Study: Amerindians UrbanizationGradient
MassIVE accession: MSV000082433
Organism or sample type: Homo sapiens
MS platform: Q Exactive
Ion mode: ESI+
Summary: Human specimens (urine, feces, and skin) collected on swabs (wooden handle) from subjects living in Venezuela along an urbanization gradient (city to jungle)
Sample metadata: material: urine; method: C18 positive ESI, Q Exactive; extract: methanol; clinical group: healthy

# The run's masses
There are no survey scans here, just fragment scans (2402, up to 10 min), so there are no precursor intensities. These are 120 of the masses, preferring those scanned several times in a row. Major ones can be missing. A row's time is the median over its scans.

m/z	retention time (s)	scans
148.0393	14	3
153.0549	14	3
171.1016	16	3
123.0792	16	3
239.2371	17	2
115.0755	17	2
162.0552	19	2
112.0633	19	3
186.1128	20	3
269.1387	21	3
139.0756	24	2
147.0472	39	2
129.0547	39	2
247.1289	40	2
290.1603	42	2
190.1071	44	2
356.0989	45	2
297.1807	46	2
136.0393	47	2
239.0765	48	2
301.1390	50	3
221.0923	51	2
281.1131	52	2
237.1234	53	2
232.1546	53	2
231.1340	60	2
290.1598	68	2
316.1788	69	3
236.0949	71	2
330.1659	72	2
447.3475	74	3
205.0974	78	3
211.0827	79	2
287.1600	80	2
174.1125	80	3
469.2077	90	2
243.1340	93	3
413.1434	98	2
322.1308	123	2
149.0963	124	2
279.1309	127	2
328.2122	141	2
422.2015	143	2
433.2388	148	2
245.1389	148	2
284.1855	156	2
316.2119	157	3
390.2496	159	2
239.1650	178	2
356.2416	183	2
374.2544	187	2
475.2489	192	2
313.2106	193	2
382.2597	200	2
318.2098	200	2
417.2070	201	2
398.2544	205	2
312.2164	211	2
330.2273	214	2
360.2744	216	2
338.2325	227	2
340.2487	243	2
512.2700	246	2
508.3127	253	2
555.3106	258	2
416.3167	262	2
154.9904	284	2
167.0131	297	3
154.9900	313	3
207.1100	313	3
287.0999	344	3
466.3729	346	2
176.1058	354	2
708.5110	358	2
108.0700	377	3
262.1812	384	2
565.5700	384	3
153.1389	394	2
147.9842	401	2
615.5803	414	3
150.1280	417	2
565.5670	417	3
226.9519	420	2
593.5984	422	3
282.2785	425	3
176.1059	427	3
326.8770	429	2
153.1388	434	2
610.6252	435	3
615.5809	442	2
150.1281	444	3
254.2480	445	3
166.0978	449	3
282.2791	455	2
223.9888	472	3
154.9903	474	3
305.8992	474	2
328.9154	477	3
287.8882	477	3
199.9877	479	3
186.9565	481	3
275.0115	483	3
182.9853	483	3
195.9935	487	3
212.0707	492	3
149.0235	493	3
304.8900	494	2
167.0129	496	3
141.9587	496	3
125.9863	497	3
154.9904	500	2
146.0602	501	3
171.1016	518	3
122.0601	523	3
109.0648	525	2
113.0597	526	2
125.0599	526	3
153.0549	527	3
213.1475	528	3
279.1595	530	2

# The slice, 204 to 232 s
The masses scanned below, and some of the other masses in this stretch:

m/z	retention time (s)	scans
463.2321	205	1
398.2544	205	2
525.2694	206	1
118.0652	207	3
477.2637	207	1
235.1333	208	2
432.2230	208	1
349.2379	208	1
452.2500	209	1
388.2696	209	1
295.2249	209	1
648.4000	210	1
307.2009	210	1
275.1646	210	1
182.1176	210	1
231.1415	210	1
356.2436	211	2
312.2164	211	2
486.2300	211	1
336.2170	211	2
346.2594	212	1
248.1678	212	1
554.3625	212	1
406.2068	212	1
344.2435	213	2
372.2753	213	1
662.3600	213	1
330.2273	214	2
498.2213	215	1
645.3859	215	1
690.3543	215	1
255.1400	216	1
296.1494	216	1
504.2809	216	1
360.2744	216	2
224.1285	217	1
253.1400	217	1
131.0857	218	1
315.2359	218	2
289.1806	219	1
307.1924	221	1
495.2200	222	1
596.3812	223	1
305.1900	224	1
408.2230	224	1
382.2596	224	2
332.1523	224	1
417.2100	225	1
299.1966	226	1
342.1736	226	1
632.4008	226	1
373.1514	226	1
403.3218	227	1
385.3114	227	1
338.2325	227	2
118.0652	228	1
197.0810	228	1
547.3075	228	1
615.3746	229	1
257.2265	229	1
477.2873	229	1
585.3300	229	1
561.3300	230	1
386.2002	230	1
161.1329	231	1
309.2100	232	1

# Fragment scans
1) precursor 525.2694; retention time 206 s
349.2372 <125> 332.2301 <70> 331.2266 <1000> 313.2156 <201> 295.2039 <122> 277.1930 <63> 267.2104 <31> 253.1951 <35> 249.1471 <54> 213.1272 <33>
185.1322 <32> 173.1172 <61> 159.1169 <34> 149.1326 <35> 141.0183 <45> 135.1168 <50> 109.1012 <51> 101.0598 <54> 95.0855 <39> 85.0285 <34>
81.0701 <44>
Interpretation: C27H41O10+; most likely C27H40O10 as [M+H]+. No structure assigned.
Peak formulas, by exact mass: 349.2372 C21H33O4+; 331.2266 C21H31O3+; 313.2156 C21H29O2+; 173.1172 C9H17O3+; 141.0183 C6H5O4+; 135.1168 C10H15+; 109.1012 C8H13+; 101.0598 C5H9O2+; 81.0701 C6H9+
Chance of each structure: 25% CC12CC(=O)C3C(CCC4CC(OC5OC(C(=O)O)C(O)C(O)C5O)CCC43C)C1CCC2C(=O)CO as [M+H]+; 9% CC12CC(=O)C3C(CCC4CC(O)CCC43C)C1CCC2C(=O)COC1OC(C(=O)O)C(O)C(O)C1O as [M+H]+; 5% Cortolone-3-glucuronide, CC12CC(OC3OC(C(=O)O)C(O)C(O)C3O)CCC1CCC1C2C(=O)CC2(C)C1CCC2(O)C(O)CO as [M+H-H2O]+; 61% something else

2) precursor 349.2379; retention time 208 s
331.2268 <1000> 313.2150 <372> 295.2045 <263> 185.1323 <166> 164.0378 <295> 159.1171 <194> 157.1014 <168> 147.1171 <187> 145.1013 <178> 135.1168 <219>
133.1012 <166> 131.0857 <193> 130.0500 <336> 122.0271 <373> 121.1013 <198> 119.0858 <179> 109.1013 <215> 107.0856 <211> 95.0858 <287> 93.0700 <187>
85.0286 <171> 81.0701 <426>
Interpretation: Composition C21H33O4+; not identified further.
Peak formulas, by exact mass: 331.2268 C21H31O3+; 313.2150 C21H29O2+; 295.2045 C21H27O+; 185.1323 C14H17+; 159.1171 C12H15+; 157.1014 C12H13+; 147.1171 C11H15+; 145.1013 C11H13+; 135.1168 C10H15+; 133.1012 C10H13+; 131.0857 C10H11+; 121.1013 C9H13+; 119.0858 C9H11+; 109.1013 C8H13+; 107.0856 C8H11+; 95.0858 C7H11+; 93.0700 C7H9+; 85.0286 C4H5O2+; 81.0701 C6H9+
Chance of each structure for C21H32O4 [M+H]+: 8% CC(=O)C1(O)CCC2C3CCC4CC(O)CCC4(C)C3C(=O)CC21C; 8% Alfadolone, CC12CC(=O)C3C(CCC4CC(O)CCC43C)C1CCC2C(=O)CO; 7% Ataprost, O=C(O)CCCC=C1CC2CC(O)C(C=CC(O)C3CCCC3)C2C1; 77% something else

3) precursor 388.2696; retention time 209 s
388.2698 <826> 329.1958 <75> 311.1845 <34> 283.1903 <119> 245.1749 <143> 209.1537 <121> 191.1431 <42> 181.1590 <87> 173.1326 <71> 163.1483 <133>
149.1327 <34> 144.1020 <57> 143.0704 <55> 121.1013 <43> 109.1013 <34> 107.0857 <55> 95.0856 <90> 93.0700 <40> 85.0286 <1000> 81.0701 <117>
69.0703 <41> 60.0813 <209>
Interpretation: Fragments are those of a acylcarnitine. Mass fits CAR 13:1;O2, C20H37NO6, as [M+H]+.
Peak formulas, by exact mass: 388.2698 C20H38NO6+ precursor; 329.1958 C17H29O6+; 283.1903 C16H27O4+; 245.1749 C13H25O4+; 209.1537 C13H21O2+; 191.1431 C13H19O+; 181.1590 C12H21O+; 173.1326 C13H17+; 163.1483 C12H19+; 144.1020 C7H14NO2+; 143.0704 C7H11O3+; 121.1013 C9H13+; 107.0857 C8H11+; 95.0856 C7H11+; 93.0700 C7H9+; 85.0286 C4H5O2+; 81.0701 C6H9+; 69.0703 C5H9+; 60.0813 C3H10N+

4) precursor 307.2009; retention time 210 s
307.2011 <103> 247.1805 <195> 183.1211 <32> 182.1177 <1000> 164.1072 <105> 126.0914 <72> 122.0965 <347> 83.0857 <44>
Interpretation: Ion formula probably C17H27N2O3+.
Peak formulas, by exact mass: 307.2011 C17H27N2O3+ precursor; 247.1805 C15H23N2O+; 182.1177 C10H16NO2+; 164.1072 C10H14NO+; 126.0914 C7H12NO+; 122.0965 C8H12N+; 83.0857 C6H11+

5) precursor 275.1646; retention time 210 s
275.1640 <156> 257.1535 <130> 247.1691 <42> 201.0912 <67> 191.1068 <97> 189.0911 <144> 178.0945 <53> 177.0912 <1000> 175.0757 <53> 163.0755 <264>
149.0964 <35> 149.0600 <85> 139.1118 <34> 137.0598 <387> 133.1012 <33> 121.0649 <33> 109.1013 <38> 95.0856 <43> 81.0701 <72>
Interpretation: Composition C17H23O3+; not identified further.
Peak formulas, by exact mass: 275.1640 C17H23O3+ precursor; 257.1535 C17H21O2+; 247.1691 C16H23O2+; 201.0912 C13H13O2+; 191.1068 C12H15O2+; 189.0911 C12H13O2+; 177.0912 C11H13O2+; 175.0757 C11H11O2+; 163.0755 C10H11O2+; 149.0600 C9H9O2+; 137.0598 C8H9O2+; 95.0856 C7H11+; 81.0701 C6H9+

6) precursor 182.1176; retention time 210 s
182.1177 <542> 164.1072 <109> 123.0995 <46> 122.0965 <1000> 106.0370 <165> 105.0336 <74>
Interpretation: Composition C10H16NO2+; not identified further.
Peak formulas, by exact mass: 182.1177 C10H16NO2+ precursor; 164.1072 C10H14NO+; 122.0965 C8H12N+; 105.0336 C7H5O+

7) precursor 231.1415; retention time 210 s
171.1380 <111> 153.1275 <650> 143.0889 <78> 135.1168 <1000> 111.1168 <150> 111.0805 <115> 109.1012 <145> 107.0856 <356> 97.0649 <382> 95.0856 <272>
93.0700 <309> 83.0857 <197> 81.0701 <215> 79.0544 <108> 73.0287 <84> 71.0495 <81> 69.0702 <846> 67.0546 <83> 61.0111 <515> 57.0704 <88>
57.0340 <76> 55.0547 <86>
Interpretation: Composition C12H23O2S+; not identified further.
Peak formulas, by exact mass: 171.1380 C10H19O2+; 153.1275 C10H17O+; 143.0889 C8H15S+; 135.1168 C10H15+; 111.1168 C8H15+; 111.0805 C7H11O+; 109.1012 C8H13+; 107.0856 C8H11+; 97.0649 C6H9O+; 95.0856 C7H11+; 93.0700 C7H9+; 83.0857 C6H11+; 81.0701 C6H9+; 79.0544 C6H7+; 73.0287 C3H5O2+; 71.0495 C4H7O+; 69.0702 C5H9+; 67.0546 C5H7+; 61.0111 C2H5S+; 57.0704 C4H9+; 57.0340 C3H5O+; 55.0547 C4H7+

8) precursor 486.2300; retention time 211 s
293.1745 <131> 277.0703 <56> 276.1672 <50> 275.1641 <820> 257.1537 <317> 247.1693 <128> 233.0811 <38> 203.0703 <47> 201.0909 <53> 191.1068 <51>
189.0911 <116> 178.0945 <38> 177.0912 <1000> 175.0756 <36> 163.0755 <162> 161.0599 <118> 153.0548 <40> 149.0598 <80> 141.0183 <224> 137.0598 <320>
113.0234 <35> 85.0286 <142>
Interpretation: C23H36NO10+; most likely C23H32O10 as [M+NH4]+. No structure assigned.
Peak formulas, by exact mass: 293.1745 C17H25O4+; 275.1641 C17H23O3+; 257.1537 C17H21O2+; 247.1693 C16H23O2+; 203.0703 C12H11O3+; 201.0909 C13H13O2+; 191.1068 C12H15O2+; 189.0911 C12H13O2+; 177.0912 C11H13O2+; 163.0755 C10H11O2+; 161.0599 C10H9O2+; 149.0598 C9H9O2+; 141.0183 C6H5O4+; 137.0598 C8H9O2+; 85.0286 C4H5O2+

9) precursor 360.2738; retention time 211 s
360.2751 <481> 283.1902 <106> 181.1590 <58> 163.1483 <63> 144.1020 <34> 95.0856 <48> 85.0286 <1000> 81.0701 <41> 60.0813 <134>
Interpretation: acylcarnitine; CAR 12:0;O; C19H37NO5; [M+H]+.
Peak formulas, by exact mass: 360.2751 C19H38NO5+ precursor; 283.1902 C16H27O4+; 181.1590 C12H21O+; 163.1483 C12H19+; 95.0856 C7H11+; 85.0286 C4H5O2+; 81.0701 C6H9+; 60.0813 C3H10N+

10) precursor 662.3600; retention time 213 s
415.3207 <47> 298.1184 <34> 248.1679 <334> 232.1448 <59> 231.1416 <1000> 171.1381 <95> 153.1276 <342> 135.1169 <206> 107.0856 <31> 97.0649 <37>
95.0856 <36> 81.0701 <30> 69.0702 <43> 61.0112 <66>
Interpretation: Low-mass fragments fit 153.1276 C10H17O+, 135.1169 C10H15+.

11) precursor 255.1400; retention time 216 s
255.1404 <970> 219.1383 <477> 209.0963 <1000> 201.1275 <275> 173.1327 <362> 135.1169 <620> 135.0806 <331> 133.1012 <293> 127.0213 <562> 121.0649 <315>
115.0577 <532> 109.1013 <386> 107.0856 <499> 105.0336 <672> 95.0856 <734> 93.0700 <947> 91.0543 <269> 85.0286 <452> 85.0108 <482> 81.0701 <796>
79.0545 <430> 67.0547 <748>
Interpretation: Ion formula probably C14H23O2S+. This spectrum alone may not be enough to confirm it.
Peak formulas, by exact mass: 255.1404 C14H23O2S+ precursor; 219.1383 C14H19O2+; 201.1275 C14H17O+; 173.1327 C13H17+; 135.1169 C10H15+; 135.0806 C9H11O+; 133.1012 C10H13+; 127.0213 C6H7OS+; 121.0649 C8H9O+; 115.0577 C6H11S+; 109.1013 C8H13+; 107.0856 C8H11+; 105.0336 C7H5O+; 95.0856 C7H11+; 93.0700 C7H9+; 91.0543 C7H7+; 85.0286 C4H5O2+; 85.0108 C4H5S+; 81.0701 C6H9+; 79.0545 C6H7+; 67.0547 C5H7+

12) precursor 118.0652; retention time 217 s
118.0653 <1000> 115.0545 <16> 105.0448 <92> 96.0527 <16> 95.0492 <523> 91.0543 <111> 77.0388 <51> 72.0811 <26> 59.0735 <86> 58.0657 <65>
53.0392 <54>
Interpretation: Composition C8H8N+; not identified further.

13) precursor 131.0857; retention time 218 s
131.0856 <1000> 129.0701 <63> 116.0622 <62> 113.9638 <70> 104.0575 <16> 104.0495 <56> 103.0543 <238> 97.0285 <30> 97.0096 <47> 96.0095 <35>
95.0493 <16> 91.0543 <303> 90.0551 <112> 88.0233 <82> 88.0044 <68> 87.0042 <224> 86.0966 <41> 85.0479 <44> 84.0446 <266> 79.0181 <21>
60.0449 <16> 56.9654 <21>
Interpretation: Precursor loses C2H4 to 103.0543. Low-mass fragments fit 129.0701 C10H9+, 103.0543 C8H7+, 91.0543 C7H7+. Possible markers: 91.0543 (benzyl or tropylium).

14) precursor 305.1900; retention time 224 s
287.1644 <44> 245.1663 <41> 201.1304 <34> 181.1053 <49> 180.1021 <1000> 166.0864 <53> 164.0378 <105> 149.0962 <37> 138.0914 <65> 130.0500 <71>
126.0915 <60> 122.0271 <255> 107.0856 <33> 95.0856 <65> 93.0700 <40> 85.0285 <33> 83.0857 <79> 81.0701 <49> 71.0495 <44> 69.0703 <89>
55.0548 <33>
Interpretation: Low-mass fragments fit 130.0500 C5H8NO3+, 126.0915 C7H12NO+, 95.0856 C7H11+, 83.0857 C6H11+, 69.0703 C5H9+.

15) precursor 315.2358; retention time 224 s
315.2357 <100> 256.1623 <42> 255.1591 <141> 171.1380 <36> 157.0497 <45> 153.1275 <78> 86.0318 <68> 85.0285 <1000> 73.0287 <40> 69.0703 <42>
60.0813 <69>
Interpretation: Ion formula probably C17H32NO4+. The selected precursor is its M+1 isotope peak.

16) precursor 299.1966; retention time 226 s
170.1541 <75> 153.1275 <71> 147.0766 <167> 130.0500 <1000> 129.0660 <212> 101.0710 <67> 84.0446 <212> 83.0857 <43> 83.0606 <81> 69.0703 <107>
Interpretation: Composition C15H27N2O4+; not identified further. Class: Carboxylic acids and derivatives.
Peak formulas, by exact mass: 170.1541 C10H20NO+; 153.1275 C10H17O+; 147.0766 C5H11N2O3+; 130.0500 C5H8NO3+; 129.0660 C5H9N2O2+; 101.0710 C4H9N2O+; 84.0446 C4H6NO+; 83.0857 C6H11+; 83.0606 C4H7N2+; 69.0703 C5H9+

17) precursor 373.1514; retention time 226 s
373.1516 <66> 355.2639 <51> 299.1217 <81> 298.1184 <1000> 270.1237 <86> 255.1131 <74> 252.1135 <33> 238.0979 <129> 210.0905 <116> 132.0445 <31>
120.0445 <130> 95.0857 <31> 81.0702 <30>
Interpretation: Precursor loses C2H5NO2 to 298.1184. Formula candidates: C18H21N4O5+ 0.24.

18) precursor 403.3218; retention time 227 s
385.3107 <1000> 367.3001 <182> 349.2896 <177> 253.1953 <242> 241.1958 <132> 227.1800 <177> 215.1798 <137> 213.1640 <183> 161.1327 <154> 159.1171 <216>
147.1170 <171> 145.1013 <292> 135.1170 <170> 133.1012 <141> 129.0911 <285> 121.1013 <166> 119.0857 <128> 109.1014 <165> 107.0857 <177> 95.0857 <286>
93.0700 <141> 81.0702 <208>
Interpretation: Composition C26H43O3+; not identified further. Class: Steroids and steroid derivatives.
Peak formulas, by exact mass: 385.3107 C26H41O2+; 367.3001 C26H39O+; 349.2896 C26H37+; 241.1958 C18H25+; 227.1800 C17H23+; 215.1798 C16H23+; 213.1640 C16H21+; 161.1327 C12H17+; 159.1171 C12H15+; 147.1170 C11H15+; 145.1013 C11H13+; 135.1170 C10H15+; 133.1012 C10H13+; 129.0911 C7H13O2+; 121.1013 C9H13+; 119.0857 C9H11+; 109.1014 C8H13+; 107.0857 C8H11+; 95.0857 C7H11+; 93.0700 C7H9+; 81.0702 C6H9+

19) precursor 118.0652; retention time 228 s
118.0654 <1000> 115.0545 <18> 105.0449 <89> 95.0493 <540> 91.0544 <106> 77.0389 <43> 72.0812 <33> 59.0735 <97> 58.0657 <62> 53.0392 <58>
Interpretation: Composition C8H8N+; not identified further.

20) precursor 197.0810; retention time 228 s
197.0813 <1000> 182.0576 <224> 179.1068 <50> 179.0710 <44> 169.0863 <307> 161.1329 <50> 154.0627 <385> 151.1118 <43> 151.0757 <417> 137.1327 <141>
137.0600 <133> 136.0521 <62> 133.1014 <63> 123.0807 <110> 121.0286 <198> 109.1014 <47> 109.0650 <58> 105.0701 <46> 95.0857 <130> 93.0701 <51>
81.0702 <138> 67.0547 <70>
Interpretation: C10H13O4+; most likely C10H12O4 as [M+H]+. No structure assigned.
Peak formulas, by exact mass: 197.0813 C10H13O4+ precursor; 182.0576 C9H10O4+•; 179.0710 C10H11O3+; 169.0863 C9H13O3+; 154.0627 C8H10O3+•; 151.0757 C9H11O2+; 137.0600 C8H9O2+; 136.0521 C8H8O2+•; 123.0807 C8H11O+; 121.0286 C7H5O2+; 109.1014 C8H13+; 109.0650 C7H9O+; 105.0701 C8H9+; 95.0857 C7H11+; 93.0701 C7H9+; 81.0702 C6H9+; 67.0547 C5H7+

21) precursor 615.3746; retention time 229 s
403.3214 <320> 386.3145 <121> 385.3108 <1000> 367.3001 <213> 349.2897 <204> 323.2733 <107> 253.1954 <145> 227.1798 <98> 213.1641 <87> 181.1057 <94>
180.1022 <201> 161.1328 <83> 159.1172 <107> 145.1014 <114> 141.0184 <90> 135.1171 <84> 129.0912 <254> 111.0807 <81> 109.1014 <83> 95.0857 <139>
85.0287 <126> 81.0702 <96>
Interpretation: C32H55O11+; most likely C32H54O11 as [M+H]+. No structure assigned. Class: Steroids and steroid derivatives.
Peak formulas, by exact mass: 403.3214 C26H43O3+; 385.3108 C26H41O2+; 323.2733 C24H35+; 253.1954 C19H25+; 227.1798 C17H23+; 213.1641 C16H21+; 161.1328 C12H17+; 159.1172 C12H15+; 145.1014 C11H13+; 141.0184 C6H5O4+; 135.1171 C10H15+; 129.0912 C7H13O2+; 111.0807 C7H11O+; 109.1014 C8H13+; 95.0857 C7H11+; 85.0287 C4H5O2+; 81.0702 C6H9+

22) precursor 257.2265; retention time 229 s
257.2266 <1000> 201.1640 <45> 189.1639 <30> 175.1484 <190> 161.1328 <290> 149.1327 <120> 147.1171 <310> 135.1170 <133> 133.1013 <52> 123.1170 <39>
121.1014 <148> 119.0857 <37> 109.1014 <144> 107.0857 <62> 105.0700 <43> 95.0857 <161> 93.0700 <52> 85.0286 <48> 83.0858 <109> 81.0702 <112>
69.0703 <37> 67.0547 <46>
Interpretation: Composition C19H29+; not identified further. Class: Steroids and steroid derivatives.
Peak formulas, by exact mass: 257.2266 C19H29+ precursor; 201.1640 C15H21+; 189.1639 C14H21+; 175.1484 C13H19+; 161.1328 C12H17+; 149.1327 C11H17+; 147.1171 C11H15+; 135.1170 C10H15+; 133.1013 C10H13+; 123.1170 C9H15+; 121.1014 C9H13+; 119.0857 C9H11+; 109.1014 C8H13+; 107.0857 C8H11+; 105.0700 C8H9+; 95.0857 C7H11+; 93.0700 C7H9+; 83.0858 C6H11+; 81.0702 C6H9+; 69.0703 C5H9+; 67.0547 C5H7+
Chance of each structure: 10% Androstane-3,17-diol, CC12CCC3C(CCC4CC(O)CCC43C)C1CCC2O as [M+H-2H2O]+; 9% CC12CCCC1C1CC=C3CC(O)CCC3(C)C1CC2 as [M+H-H2O]+; 9% CC12CCCC=C1CCC1C2CCC2(C)C(O)CCC12 as [M+H-H2O]+; 72% something else

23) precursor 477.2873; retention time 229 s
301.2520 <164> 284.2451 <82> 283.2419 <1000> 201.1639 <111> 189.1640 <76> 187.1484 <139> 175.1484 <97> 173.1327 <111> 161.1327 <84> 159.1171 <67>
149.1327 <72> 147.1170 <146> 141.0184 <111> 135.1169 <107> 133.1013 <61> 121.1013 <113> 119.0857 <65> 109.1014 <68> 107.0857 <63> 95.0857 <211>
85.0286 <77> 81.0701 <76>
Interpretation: Level 3: related to the [M+H]+ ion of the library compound, CC(C(=O)Oc1coc(CO)cc1=O)C1CCC2C3CCC4CC(O)CCC4(C)C3CC(O)C12C, with -C (-12.0000 Da). Ion C27H41O7+, neutral C27H40O7. The link is tentative.
Peak formulas, by exact mass: 301.2520 C21H33O+; 283.2419 C21H31+; 201.1639 C15H21+; 189.1640 C14H21+; 187.1484 C14H19+; 175.1484 C13H19+; 173.1327 C13H17+; 161.1327 C12H17+; 159.1171 C12H15+; 149.1327 C11H17+; 147.1170 C11H15+; 135.1169 C10H15+; 133.1013 C10H13+; 121.1013 C9H13+; 119.0857 C9H11+; 109.1014 C8H13+; 107.0857 C8H11+; 95.0857 C7H11+; 81.0701 C6H9+

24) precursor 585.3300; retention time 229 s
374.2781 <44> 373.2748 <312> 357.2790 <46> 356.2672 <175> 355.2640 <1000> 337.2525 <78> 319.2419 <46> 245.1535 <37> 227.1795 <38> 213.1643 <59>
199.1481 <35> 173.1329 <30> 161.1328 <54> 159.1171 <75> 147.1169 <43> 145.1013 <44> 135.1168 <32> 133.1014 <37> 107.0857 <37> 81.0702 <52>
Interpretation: C30H49O11+; most likely C30H48O11 as [M+H]+. No structure assigned.
Peak formulas, by exact mass: 373.2748 C24H37O3+; 357.2790 C24H37O2+; 355.2640 C24H35O2+; 319.2419 C24H31+; 213.1643 C16H21+; 161.1328 C12H17+; 159.1171 C12H15+; 147.1169 C11H15+; 145.1013 C11H13+; 81.0702 C6H9+
Chance of each structure for C30H48O11 [M+H]+: 8% hyocholate 6-O-(beta-glucuronate), CC(CCC(=O)O)C1CCC2C3C(O)C(OC4OC(C(=O)O)C(O)C(O)C4O)C4CC(O)CCC4(C)C3CCC12C; 6% CC(CCC(=O)O)C1CCC2C3C(OC4OC(C(=O)O)C(O)C(O)C4O)C(O)C4CC(O)CCC4(C)C3CCC12C; 86% something else

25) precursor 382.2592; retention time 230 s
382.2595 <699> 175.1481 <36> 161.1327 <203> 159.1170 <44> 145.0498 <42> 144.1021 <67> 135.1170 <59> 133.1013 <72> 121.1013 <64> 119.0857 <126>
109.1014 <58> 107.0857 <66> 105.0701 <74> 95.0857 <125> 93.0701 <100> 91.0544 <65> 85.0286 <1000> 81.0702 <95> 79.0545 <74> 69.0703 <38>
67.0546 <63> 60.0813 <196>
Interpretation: Fragments are those of a acylcarnitine. Mass fits CAR 14:3;O, C21H35NO5, as [M+H]+.
Peak formulas, by exact mass: 382.2595 C21H36NO5+ precursor; 161.1327 C12H17+; 159.1170 C12H15+; 145.0498 C6H9O4+; 144.1021 C7H14NO2+; 135.1170 C10H15+; 133.1013 C10H13+; 121.1013 C9H13+; 119.0857 C9H11+; 109.1014 C8H13+; 107.0857 C8H11+; 105.0701 C8H9+; 95.0857 C7H11+; 93.0701 C7H9+; 91.0544 C7H7+; 85.0286 C4H5O2+; 81.0702 C6H9+; 79.0545 C6H7+; 67.0546 C5H7+; 60.0813 C3H10N+

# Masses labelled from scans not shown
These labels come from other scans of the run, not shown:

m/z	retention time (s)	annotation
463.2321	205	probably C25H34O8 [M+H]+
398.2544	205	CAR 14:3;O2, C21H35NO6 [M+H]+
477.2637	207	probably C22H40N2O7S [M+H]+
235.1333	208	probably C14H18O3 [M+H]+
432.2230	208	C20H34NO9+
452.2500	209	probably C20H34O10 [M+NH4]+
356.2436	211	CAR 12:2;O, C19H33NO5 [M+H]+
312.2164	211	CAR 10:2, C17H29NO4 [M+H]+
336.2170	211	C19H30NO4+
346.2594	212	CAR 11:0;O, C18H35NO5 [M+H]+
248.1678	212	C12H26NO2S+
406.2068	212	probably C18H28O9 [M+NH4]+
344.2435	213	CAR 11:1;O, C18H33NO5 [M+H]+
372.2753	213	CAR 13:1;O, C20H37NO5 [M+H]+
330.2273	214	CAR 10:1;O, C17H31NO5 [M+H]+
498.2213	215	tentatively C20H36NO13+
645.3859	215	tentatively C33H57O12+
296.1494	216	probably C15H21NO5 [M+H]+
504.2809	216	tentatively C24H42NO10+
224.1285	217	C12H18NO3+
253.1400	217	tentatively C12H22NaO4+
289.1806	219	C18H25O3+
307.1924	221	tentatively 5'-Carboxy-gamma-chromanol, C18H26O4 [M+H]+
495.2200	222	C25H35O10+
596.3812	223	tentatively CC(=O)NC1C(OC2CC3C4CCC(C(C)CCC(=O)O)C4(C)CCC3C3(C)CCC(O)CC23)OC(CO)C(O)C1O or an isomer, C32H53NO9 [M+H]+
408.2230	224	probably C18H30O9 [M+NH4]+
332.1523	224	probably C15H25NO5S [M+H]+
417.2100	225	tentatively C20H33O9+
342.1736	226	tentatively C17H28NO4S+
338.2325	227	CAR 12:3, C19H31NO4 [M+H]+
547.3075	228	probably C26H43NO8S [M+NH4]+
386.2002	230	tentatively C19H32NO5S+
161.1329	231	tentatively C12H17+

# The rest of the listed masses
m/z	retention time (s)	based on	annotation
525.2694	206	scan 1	probably C27H40O10 [M+H]+
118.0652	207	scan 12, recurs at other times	probably C8H8N+ (perhaps background, or a peak's tail)
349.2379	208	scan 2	C21H33O4+
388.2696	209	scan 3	CAR 13:1;O2, C20H37NO6 [M+H]+
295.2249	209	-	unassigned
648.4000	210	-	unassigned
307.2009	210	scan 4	tentatively C17H27N2O3+
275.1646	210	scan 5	C17H23O3+
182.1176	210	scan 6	C10H16NO2+
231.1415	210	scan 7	C12H23O2S+
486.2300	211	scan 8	probably C23H32O10 [M+NH4]+
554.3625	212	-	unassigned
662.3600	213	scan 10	unassigned
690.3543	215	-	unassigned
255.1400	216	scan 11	tentatively C14H23O2S+
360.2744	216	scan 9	CAR 12:0;O, C19H37NO5 [M+H]+
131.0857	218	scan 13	unassigned
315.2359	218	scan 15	perhaps an isotope peak of C17H32NO4+
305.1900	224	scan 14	unassigned
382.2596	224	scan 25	CAR 14:3;O, C21H35NO5 [M+H]+
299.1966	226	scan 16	C15H27N2O4+
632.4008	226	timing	probably [M+NH4]+ of the molecule that gives 615.3746 (C32H54O11)
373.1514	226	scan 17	unassigned
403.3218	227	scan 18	C26H43O3+
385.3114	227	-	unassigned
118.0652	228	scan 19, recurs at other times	probably C8H8N+ (perhaps background, or a peak's tail)
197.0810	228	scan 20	probably C10H12O4 [M+H]+
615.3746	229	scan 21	probably C32H54O11 [M+H]+
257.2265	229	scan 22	C19H29+
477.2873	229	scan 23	probably C27H40O7 [M+H]+
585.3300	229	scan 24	probably C30H48O11 [M+H]+
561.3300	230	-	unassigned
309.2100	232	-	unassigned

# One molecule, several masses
- At 229 s, 2 masses probably come from one molecule, C32H54O11: 615.3746 [M+H]+ and 632.4008 [M+NH4]+.